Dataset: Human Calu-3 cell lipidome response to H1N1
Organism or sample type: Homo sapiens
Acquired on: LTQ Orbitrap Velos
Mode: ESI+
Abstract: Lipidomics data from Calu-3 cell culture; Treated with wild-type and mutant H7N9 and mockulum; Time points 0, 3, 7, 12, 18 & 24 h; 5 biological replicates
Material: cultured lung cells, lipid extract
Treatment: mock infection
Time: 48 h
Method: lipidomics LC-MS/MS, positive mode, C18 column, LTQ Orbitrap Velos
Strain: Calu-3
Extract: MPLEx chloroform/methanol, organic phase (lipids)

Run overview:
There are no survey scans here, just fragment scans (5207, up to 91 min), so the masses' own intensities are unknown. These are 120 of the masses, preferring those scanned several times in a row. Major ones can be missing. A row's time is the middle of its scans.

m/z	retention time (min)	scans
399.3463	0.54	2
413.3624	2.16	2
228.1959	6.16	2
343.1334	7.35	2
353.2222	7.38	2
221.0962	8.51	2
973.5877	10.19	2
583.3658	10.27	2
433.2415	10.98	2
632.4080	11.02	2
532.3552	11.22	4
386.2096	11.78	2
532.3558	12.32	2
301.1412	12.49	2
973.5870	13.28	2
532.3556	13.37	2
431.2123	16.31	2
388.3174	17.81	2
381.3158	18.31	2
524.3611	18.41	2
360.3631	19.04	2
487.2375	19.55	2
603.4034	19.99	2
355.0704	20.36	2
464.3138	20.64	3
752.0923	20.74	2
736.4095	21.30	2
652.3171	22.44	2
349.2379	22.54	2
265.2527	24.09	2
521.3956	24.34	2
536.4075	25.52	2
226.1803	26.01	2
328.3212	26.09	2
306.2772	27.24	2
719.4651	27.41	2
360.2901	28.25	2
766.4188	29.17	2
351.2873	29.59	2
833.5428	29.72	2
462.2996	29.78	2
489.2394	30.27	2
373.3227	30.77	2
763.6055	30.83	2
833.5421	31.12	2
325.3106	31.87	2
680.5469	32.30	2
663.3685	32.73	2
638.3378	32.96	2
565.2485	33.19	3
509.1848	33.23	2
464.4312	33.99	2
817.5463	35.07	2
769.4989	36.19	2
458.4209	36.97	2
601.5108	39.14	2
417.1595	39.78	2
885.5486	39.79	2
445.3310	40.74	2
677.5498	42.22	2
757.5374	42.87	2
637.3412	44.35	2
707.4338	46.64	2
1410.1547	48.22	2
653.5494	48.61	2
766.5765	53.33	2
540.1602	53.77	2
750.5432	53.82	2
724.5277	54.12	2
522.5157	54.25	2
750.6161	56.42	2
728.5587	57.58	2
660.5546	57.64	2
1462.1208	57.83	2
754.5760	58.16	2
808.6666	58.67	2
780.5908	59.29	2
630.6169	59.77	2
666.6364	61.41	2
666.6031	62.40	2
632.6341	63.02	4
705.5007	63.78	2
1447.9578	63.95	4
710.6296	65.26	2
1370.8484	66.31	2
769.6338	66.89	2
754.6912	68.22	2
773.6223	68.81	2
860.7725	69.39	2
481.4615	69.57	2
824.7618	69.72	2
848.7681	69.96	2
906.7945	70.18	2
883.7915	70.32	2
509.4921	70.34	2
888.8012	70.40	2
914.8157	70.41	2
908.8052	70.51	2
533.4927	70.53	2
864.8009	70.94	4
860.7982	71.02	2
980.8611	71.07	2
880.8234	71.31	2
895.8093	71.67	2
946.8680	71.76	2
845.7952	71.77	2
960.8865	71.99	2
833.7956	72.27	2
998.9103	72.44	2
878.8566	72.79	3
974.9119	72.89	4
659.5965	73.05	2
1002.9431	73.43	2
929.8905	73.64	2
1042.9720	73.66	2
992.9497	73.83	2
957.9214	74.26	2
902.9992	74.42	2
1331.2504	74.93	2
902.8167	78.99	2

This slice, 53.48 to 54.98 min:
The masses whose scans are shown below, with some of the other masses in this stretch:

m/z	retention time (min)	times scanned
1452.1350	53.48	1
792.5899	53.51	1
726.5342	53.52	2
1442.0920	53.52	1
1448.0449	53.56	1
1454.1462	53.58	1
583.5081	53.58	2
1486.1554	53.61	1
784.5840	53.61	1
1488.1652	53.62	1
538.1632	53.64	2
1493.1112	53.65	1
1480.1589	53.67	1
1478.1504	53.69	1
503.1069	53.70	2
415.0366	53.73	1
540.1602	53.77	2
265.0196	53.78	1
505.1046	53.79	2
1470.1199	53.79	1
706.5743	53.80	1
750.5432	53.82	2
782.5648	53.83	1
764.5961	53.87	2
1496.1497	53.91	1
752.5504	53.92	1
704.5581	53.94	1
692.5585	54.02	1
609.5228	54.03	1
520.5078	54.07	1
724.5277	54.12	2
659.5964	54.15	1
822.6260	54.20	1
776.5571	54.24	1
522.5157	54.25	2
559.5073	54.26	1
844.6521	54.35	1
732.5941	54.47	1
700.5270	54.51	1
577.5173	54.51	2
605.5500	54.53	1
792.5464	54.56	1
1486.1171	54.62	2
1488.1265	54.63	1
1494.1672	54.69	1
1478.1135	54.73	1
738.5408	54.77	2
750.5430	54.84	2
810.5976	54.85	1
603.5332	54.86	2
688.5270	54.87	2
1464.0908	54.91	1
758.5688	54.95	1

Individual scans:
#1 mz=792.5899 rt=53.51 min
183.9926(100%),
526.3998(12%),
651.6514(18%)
Probably PC 38:4, C46H84NO8P, as [M+H-H2O]+.
Peaks:
- m/z 183.9926 C7H5O4P+•

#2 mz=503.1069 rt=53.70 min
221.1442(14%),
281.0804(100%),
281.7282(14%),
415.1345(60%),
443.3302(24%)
Reads as siloxane background ion. This scan alone may not settle the call.

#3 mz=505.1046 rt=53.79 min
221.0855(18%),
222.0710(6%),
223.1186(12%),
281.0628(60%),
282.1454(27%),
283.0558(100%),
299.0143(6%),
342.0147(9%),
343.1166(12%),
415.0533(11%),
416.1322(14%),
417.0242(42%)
Reads as siloxane background ion. This scan alone may not settle the call.

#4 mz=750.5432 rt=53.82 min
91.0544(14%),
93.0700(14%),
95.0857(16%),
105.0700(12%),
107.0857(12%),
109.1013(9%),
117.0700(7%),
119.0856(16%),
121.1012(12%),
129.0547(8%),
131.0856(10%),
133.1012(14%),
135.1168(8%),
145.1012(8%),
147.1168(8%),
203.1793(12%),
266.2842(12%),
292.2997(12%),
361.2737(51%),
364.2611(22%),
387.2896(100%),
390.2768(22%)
The ion is C43H77NO7P+. Class: Glycerophospholipids.
Peaks:
- m/z 91.0544 C7H7+
- m/z 93.0700 C7H9+
- m/z 95.0857 C7H11+
- m/z 105.0700 C8H9+
- m/z 107.0857 C8H11+
- m/z 109.1013 C8H13+
- m/z 117.0700 C9H9+
- m/z 119.0856 C9H11+
- m/z 121.1012 C9H13+
- m/z 129.0547 C6H9O3+
- m/z 131.0856 C10H11+
- m/z 133.1012 C10H13+
- m/z 135.1168 C10H15+
- m/z 145.1012 C11H13+
- m/z 147.1168 C11H15+
- m/z 203.1793 C15H23+
- m/z 266.2842 C18H36N+
- m/z 292.2997 C20H38N+
- m/z 361.2737 C23H37O3+
- m/z 364.2611 C18H39NO4P+
- m/z 387.2896 C25H39O3+
- m/z 390.2768 C20H41NO4P+

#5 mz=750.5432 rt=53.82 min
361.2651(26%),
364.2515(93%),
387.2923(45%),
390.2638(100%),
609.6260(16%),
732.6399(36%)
Ion formula probably C43H77NO7P+.
Peaks:
- m/z 387.2923 C28H37N+•
- m/z 390.2638 C23H36NO4+

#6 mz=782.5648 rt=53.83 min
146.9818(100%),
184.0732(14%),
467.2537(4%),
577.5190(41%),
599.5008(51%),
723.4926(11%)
Lipid PC 34:1 (C42H82NO8P, [M+Na]+); chains and positions are not fixed.
Peaks:
- m/z 146.9818 C2H5NaO4P+
- m/z 467.2537 C23H41NaO6P+
- m/z 723.4926 C39H73NaO8P+

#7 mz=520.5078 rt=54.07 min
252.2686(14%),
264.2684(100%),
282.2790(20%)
C34H66NO2+; most likely C34H67NO3 as [M+H-H2O]+. No structure assigned.
Peaks:
- m/z 252.2686 C17H34N+
- m/z 264.2684 C18H34N+
- m/z 282.2790 C18H36NO+

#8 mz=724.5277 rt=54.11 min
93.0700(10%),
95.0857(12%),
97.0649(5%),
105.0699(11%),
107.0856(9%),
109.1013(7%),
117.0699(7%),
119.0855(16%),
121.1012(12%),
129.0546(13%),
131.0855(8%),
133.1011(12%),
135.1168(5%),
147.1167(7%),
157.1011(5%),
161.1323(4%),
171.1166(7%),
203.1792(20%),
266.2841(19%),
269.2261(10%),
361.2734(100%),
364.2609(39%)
The ion is C41H75NO7P+.
Peaks:
- m/z 93.0700 C7H9+
- m/z 95.0857 C7H11+
- m/z 97.0649 C6H9O+
- m/z 105.0699 C8H9+
- m/z 107.0856 C8H11+
- m/z 109.1013 C8H13+
- m/z 117.0699 C9H9+
- m/z 119.0855 C9H11+
- m/z 121.1012 C9H13+
- m/z 129.0546 C6H9O3+
- m/z 131.0855 C10H11+
- m/z 133.1011 C10H13+
- m/z 135.1168 C10H15+
- m/z 147.1167 C11H15+
- m/z 157.1011 C12H13+
- m/z 161.1323 C12H17+
- m/z 171.1166 C13H15+
- m/z 203.1792 C15H23+
- m/z 266.2841 C18H36N+
- m/z 269.2261 C20H29+
- m/z 361.2734 C23H37O3+
- m/z 364.2609 C18H39NO4P+

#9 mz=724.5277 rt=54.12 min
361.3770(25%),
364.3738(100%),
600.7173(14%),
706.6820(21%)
Ion formula probably C41H75NO7P+. Some main peaks are unassigned, so the spectrum may be mixed.

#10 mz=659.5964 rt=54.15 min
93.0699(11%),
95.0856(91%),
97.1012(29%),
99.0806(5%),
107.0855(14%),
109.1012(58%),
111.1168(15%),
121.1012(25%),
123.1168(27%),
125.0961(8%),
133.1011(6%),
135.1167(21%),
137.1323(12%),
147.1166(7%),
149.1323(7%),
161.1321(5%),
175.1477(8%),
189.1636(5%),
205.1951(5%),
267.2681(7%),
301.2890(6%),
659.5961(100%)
C43H79O4+; most likely C43H80O5 as [M+H-H2O]+. No structure assigned.
Peaks:
- m/z 93.0699 C7H9+
- m/z 95.0856 C7H11+
- m/z 97.1012 C7H13+
- m/z 99.0806 C6H11O+
- m/z 107.0855 C8H11+
- m/z 109.1012 C8H13+
- m/z 111.1168 C8H15+
- m/z 121.1012 C9H13+
- m/z 123.1168 C9H15+
- m/z 125.0961 C8H13O+
- m/z 133.1011 C10H13+
- m/z 135.1167 C10H15+
- m/z 137.1323 C10H17+
- m/z 147.1166 C11H15+
- m/z 149.1323 C11H17+
- m/z 161.1321 C12H17+
- m/z 175.1477 C13H19+
- m/z 189.1636 C14H21+
- m/z 205.1951 C15H25+
- m/z 267.2681 C18H35O+
- m/z 301.2890 C22H37+
- m/z 659.5961 C43H79O4+ (precursor)

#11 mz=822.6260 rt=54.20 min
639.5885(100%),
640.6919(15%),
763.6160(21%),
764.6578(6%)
Ion formula probably C48H87NO7P+. The selected precursor is its M+2 isotope peak.

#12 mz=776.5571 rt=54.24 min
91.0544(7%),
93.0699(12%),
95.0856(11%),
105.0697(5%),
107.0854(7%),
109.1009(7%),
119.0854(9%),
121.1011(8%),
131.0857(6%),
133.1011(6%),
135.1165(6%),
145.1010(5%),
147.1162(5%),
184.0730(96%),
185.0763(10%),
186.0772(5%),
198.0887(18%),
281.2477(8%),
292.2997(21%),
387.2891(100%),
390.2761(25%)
The ion is C45H79NO7P+. Class: Glycerophospholipids.
Peaks:
- m/z 91.0544 C7H7+
- m/z 93.0699 C7H9+
- m/z 95.0856 C7H11+
- m/z 105.0697 C8H9+
- m/z 107.0854 C8H11+
- m/z 109.1009 C8H13+
- m/z 119.0854 C9H11+
- m/z 121.1011 C9H13+
- m/z 131.0857 C10H11+
- m/z 133.1011 C10H13+
- m/z 135.1165 C10H15+
- m/z 145.1010 C11H13+
- m/z 147.1162 C11H15+
- m/z 184.0730 C5H15NO4P+
- m/z 198.0887 C6H17NO4P+
- m/z 281.2477 C18H33O2+
- m/z 292.2997 C20H38N+
- m/z 387.2891 C25H39O3+
- m/z 390.2761 C20H41NO4P+

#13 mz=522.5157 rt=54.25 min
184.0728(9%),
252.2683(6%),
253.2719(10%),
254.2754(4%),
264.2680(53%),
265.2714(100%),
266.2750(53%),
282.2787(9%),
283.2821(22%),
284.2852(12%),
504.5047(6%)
Ion formula probably C34H66NO2+. The selected precursor is its M+2 isotope peak.

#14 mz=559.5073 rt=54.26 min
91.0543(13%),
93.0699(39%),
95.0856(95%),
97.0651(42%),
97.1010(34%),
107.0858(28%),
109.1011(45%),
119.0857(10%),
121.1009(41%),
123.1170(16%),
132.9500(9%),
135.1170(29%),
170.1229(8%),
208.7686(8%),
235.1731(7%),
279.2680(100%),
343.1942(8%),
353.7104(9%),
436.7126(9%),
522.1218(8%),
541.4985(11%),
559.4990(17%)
Formula candidates: C37H67O3+ 0.88; C32H67N2O5+ 0.11. The first would be C37H66O3 as [M+H]+. Under C37H67O3+: assigned ions: 541.4985 C37H65O2+, 279.2680 C19H35O+, 135.1170 C10H15+, 123.1170 C9H15+, 121.1009 C9H13+, 119.0857 C9H11+, 109.1011 C8H13+, 107.0858 C8H11+, 97.1010 C7H13+, 97.0651 C6H9O+, 95.0856 C7H11+, 93.0699 C7H9+, 91.0543 C7H7+. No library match.

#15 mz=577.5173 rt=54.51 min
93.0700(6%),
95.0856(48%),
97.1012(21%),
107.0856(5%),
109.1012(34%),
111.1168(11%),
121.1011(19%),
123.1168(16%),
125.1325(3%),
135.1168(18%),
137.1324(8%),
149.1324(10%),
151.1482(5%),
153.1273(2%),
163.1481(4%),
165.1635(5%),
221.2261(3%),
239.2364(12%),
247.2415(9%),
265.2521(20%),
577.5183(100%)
The ion is C37H69O4+.
Peaks:
- m/z 93.0700 C7H9+
- m/z 95.0856 C7H11+
- m/z 97.1012 C7H13+
- m/z 107.0856 C8H11+
- m/z 109.1012 C8H13+
- m/z 111.1168 C8H15+
- m/z 121.1011 C9H13+
- m/z 123.1168 C9H15+
- m/z 125.1325 C9H17+
- m/z 135.1168 C10H15+
- m/z 137.1324 C10H17+
- m/z 149.1324 C11H17+
- m/z 151.1482 C11H19+
- m/z 153.1273 C10H17O+
- m/z 163.1481 C12H19+
- m/z 165.1635 C12H21+
- m/z 221.2261 C16H29+
- m/z 239.2364 C16H31O+
- m/z 247.2415 C18H31+
- m/z 265.2521 C18H33O+
- m/z 577.5183 C37H69O4+ (precursor)

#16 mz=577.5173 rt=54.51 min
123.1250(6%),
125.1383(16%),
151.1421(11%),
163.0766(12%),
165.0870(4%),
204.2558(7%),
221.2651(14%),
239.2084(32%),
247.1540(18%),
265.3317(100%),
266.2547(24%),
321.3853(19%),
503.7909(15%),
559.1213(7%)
The ion is C37H69O4+. This scan alone may not settle the call.

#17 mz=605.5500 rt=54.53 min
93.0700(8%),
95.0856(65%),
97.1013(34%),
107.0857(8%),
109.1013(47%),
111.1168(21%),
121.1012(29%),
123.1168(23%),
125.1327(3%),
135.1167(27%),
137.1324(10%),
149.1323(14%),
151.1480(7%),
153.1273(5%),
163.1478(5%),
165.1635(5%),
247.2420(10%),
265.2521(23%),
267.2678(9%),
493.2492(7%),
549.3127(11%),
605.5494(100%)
C39H73O4+; most likely C39H74O5 as [M+H-H2O]+. No structure assigned. Class: Glycerolipids.
Peaks:
- m/z 93.0700 C7H9+
- m/z 95.0856 C7H11+
- m/z 97.1013 C7H13+
- m/z 107.0857 C8H11+
- m/z 109.1013 C8H13+
- m/z 111.1168 C8H15+
- m/z 121.1012 C9H13+
- m/z 123.1168 C9H15+
- m/z 125.1327 C9H17+
- m/z 135.1167 C10H15+
- m/z 137.1324 C10H17+
- m/z 149.1323 C11H17+
- m/z 151.1480 C11H19+
- m/z 153.1273 C10H17O+
- m/z 163.1478 C12H19+
- m/z 165.1635 C12H21+
- m/z 247.2420 C18H31+
- m/z 265.2521 C18H33O+
- m/z 267.2678 C18H35O+
- m/z 605.5494 C39H73O4+ (precursor)

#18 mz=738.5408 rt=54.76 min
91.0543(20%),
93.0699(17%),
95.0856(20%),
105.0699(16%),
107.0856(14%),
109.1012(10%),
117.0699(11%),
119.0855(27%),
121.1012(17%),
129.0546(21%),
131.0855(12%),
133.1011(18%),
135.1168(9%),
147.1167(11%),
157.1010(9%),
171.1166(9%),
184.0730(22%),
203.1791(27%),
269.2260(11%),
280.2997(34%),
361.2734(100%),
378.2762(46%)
The ion is C42H77NO7P+. Class: Glycerophospholipids.
Peaks:
- m/z 91.0543 C7H7+
- m/z 93.0699 C7H9+
- m/z 95.0856 C7H11+
- m/z 105.0699 C8H9+
- m/z 107.0856 C8H11+
- m/z 109.1012 C8H13+
- m/z 117.0699 C9H9+
- m/z 119.0855 C9H11+
- m/z 121.1012 C9H13+
- m/z 129.0546 C6H9O3+
- m/z 131.0855 C10H11+
- m/z 133.1011 C10H13+
- m/z 135.1168 C10H15+
- m/z 147.1167 C11H15+
- m/z 157.1010 C12H13+
- m/z 171.1166 C13H15+
- m/z 184.0730 C5H15NO4P+
- m/z 203.1791 C15H23+
- m/z 269.2260 C20H29+
- m/z 280.2997 C19H38N+
- m/z 361.2734 C23H37O3+
- m/z 378.2762 C19H41NO4P+

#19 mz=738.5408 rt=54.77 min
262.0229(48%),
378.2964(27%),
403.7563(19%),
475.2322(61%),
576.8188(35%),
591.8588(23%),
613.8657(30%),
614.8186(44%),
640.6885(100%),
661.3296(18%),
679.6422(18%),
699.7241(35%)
The ion is C42H77NO7P+. This scan alone may not settle the call.

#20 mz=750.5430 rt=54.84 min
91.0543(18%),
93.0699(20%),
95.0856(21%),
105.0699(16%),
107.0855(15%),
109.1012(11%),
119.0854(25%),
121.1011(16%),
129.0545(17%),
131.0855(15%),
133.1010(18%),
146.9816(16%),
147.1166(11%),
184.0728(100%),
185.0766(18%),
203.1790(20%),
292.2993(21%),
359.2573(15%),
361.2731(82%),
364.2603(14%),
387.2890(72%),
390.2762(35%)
The ion is C43H77NO7P+.
Peaks:
- m/z 91.0543 C7H7+
- m/z 93.0699 C7H9+
- m/z 95.0856 C7H11+
- m/z 105.0699 C8H9+
- m/z 107.0855 C8H11+
- m/z 109.1012 C8H13+
- m/z 119.0854 C9H11+
- m/z 121.1011 C9H13+
- m/z 129.0545 C6H9O3+
- m/z 131.0855 C10H11+
- m/z 133.1010 C10H13+
- m/z 147.1166 C11H15+
- m/z 184.0728 C5H15NO4P+
- m/z 203.1790 C15H23+
- m/z 292.2993 C20H38N+
- m/z 359.2573 C23H35O3+
- m/z 361.2731 C23H37O3+
- m/z 364.2603 C18H39NO4P+
- m/z 387.2890 C25H39O3+
- m/z 390.2762 C20H41NO4P+

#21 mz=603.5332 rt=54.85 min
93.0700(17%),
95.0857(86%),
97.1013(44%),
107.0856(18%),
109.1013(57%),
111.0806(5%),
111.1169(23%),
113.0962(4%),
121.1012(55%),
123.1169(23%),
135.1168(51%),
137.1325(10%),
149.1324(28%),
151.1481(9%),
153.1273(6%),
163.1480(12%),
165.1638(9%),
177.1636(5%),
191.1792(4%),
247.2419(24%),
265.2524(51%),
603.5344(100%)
C39H71O4+; most likely C39H72O5 as [M+H-H2O]+. No structure assigned.
Peaks:
- m/z 93.0700 C7H9+
- m/z 95.0857 C7H11+
- m/z 97.1013 C7H13+
- m/z 107.0856 C8H11+
- m/z 109.1013 C8H13+
- m/z 111.0806 C7H11O+
- m/z 111.1169 C8H15+
- m/z 113.0962 C7H13O+
- m/z 121.1012 C9H13+
- m/z 123.1169 C9H15+
- m/z 135.1168 C10H15+
- m/z 137.1325 C10H17+
- m/z 149.1324 C11H17+
- m/z 151.1481 C11H19+
- m/z 153.1273 C10H17O+
- m/z 163.1480 C12H19+
- m/z 165.1638 C12H21+
- m/z 177.1636 C13H21+
- m/z 191.1792 C14H23+
- m/z 247.2419 C18H31+
- m/z 265.2524 C18H33O+
- m/z 603.5344 C39H71O4+ (precursor)

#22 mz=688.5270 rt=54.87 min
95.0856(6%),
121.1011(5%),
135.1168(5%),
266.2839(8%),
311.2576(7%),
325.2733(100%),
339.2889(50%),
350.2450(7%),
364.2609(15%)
C38H75NO7P+; most likely C38H74NO7P as [M+H]+. No structure assigned.
Peaks:
- m/z 95.0856 C7H11+
- m/z 121.1011 C9H13+
- m/z 135.1168 C10H15+
- m/z 266.2839 C18H36N+
- m/z 311.2576 C19H35O3+
- m/z 325.2733 C20H37O3+
- m/z 339.2889 C21H39O3+
- m/z 350.2450 C17H37NO4P+
- m/z 364.2609 C18H39NO4P+

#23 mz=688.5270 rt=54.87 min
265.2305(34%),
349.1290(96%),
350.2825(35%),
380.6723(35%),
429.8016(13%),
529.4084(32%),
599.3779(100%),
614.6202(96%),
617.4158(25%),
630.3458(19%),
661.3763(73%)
Ion formula probably C38H75NO7P+.

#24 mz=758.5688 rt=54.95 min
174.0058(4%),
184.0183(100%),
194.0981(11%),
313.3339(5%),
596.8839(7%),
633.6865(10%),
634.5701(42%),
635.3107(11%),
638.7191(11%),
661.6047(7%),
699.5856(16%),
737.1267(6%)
Ion formula probably C42H81NO8P+. This scan alone may not settle the call. Some main peaks are unassigned, so the spectrum may be mixed.

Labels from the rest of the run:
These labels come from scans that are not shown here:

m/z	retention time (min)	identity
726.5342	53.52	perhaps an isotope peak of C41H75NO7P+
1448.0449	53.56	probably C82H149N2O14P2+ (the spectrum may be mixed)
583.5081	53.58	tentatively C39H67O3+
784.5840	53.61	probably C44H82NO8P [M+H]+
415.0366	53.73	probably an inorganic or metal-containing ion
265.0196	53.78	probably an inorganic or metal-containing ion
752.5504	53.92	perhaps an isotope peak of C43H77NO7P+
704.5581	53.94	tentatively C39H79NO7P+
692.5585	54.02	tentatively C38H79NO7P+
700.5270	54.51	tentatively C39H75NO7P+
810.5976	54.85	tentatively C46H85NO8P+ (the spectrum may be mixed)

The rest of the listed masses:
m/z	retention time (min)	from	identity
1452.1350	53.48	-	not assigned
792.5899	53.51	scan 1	likely PC 38:4, C46H84NO8P [M+H-H2O]+
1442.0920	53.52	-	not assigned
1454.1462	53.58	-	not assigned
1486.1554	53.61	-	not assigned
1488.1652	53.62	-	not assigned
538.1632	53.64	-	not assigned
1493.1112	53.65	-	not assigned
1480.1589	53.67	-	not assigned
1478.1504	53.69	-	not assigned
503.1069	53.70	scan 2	probably a siloxane background ion
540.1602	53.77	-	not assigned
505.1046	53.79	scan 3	probably a siloxane background ion
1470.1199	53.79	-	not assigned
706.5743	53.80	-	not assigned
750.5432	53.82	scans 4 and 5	C43H77NO7P+
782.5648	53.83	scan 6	PC 34:1, C42H82NO8P [M+Na]+
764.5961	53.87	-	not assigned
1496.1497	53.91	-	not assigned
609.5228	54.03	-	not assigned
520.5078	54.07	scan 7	probably C34H67NO3 [M+H-H2O]+
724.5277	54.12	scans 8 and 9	C41H75NO7P+
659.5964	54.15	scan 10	probably C43H80O5 [M+H-H2O]+
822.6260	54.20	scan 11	perhaps an isotope peak of C48H87NO7P+
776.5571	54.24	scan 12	C45H79NO7P+
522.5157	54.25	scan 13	perhaps an isotope peak of C34H66NO2+
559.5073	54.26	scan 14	not assigned
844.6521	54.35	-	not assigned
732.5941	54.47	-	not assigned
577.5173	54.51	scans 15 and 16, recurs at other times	C37H69O4+ (perhaps background, or a peak's tail)
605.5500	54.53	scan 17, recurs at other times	probably C39H74O5 [M+H-H2O]+ (perhaps background, or a peak's tail)
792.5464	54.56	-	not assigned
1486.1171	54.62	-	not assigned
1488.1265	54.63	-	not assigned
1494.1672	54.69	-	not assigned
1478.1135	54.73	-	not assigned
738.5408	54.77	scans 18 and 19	C42H77NO7P+
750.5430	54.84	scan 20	C43H77NO7P+
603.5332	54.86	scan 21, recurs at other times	probably C39H72O5 [M+H-H2O]+ (perhaps background, or a peak's tail)
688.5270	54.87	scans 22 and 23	probably C38H74NO7P [M+H]+
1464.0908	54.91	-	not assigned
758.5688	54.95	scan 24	tentatively C42H81NO8P+ (the spectrum may be mixed)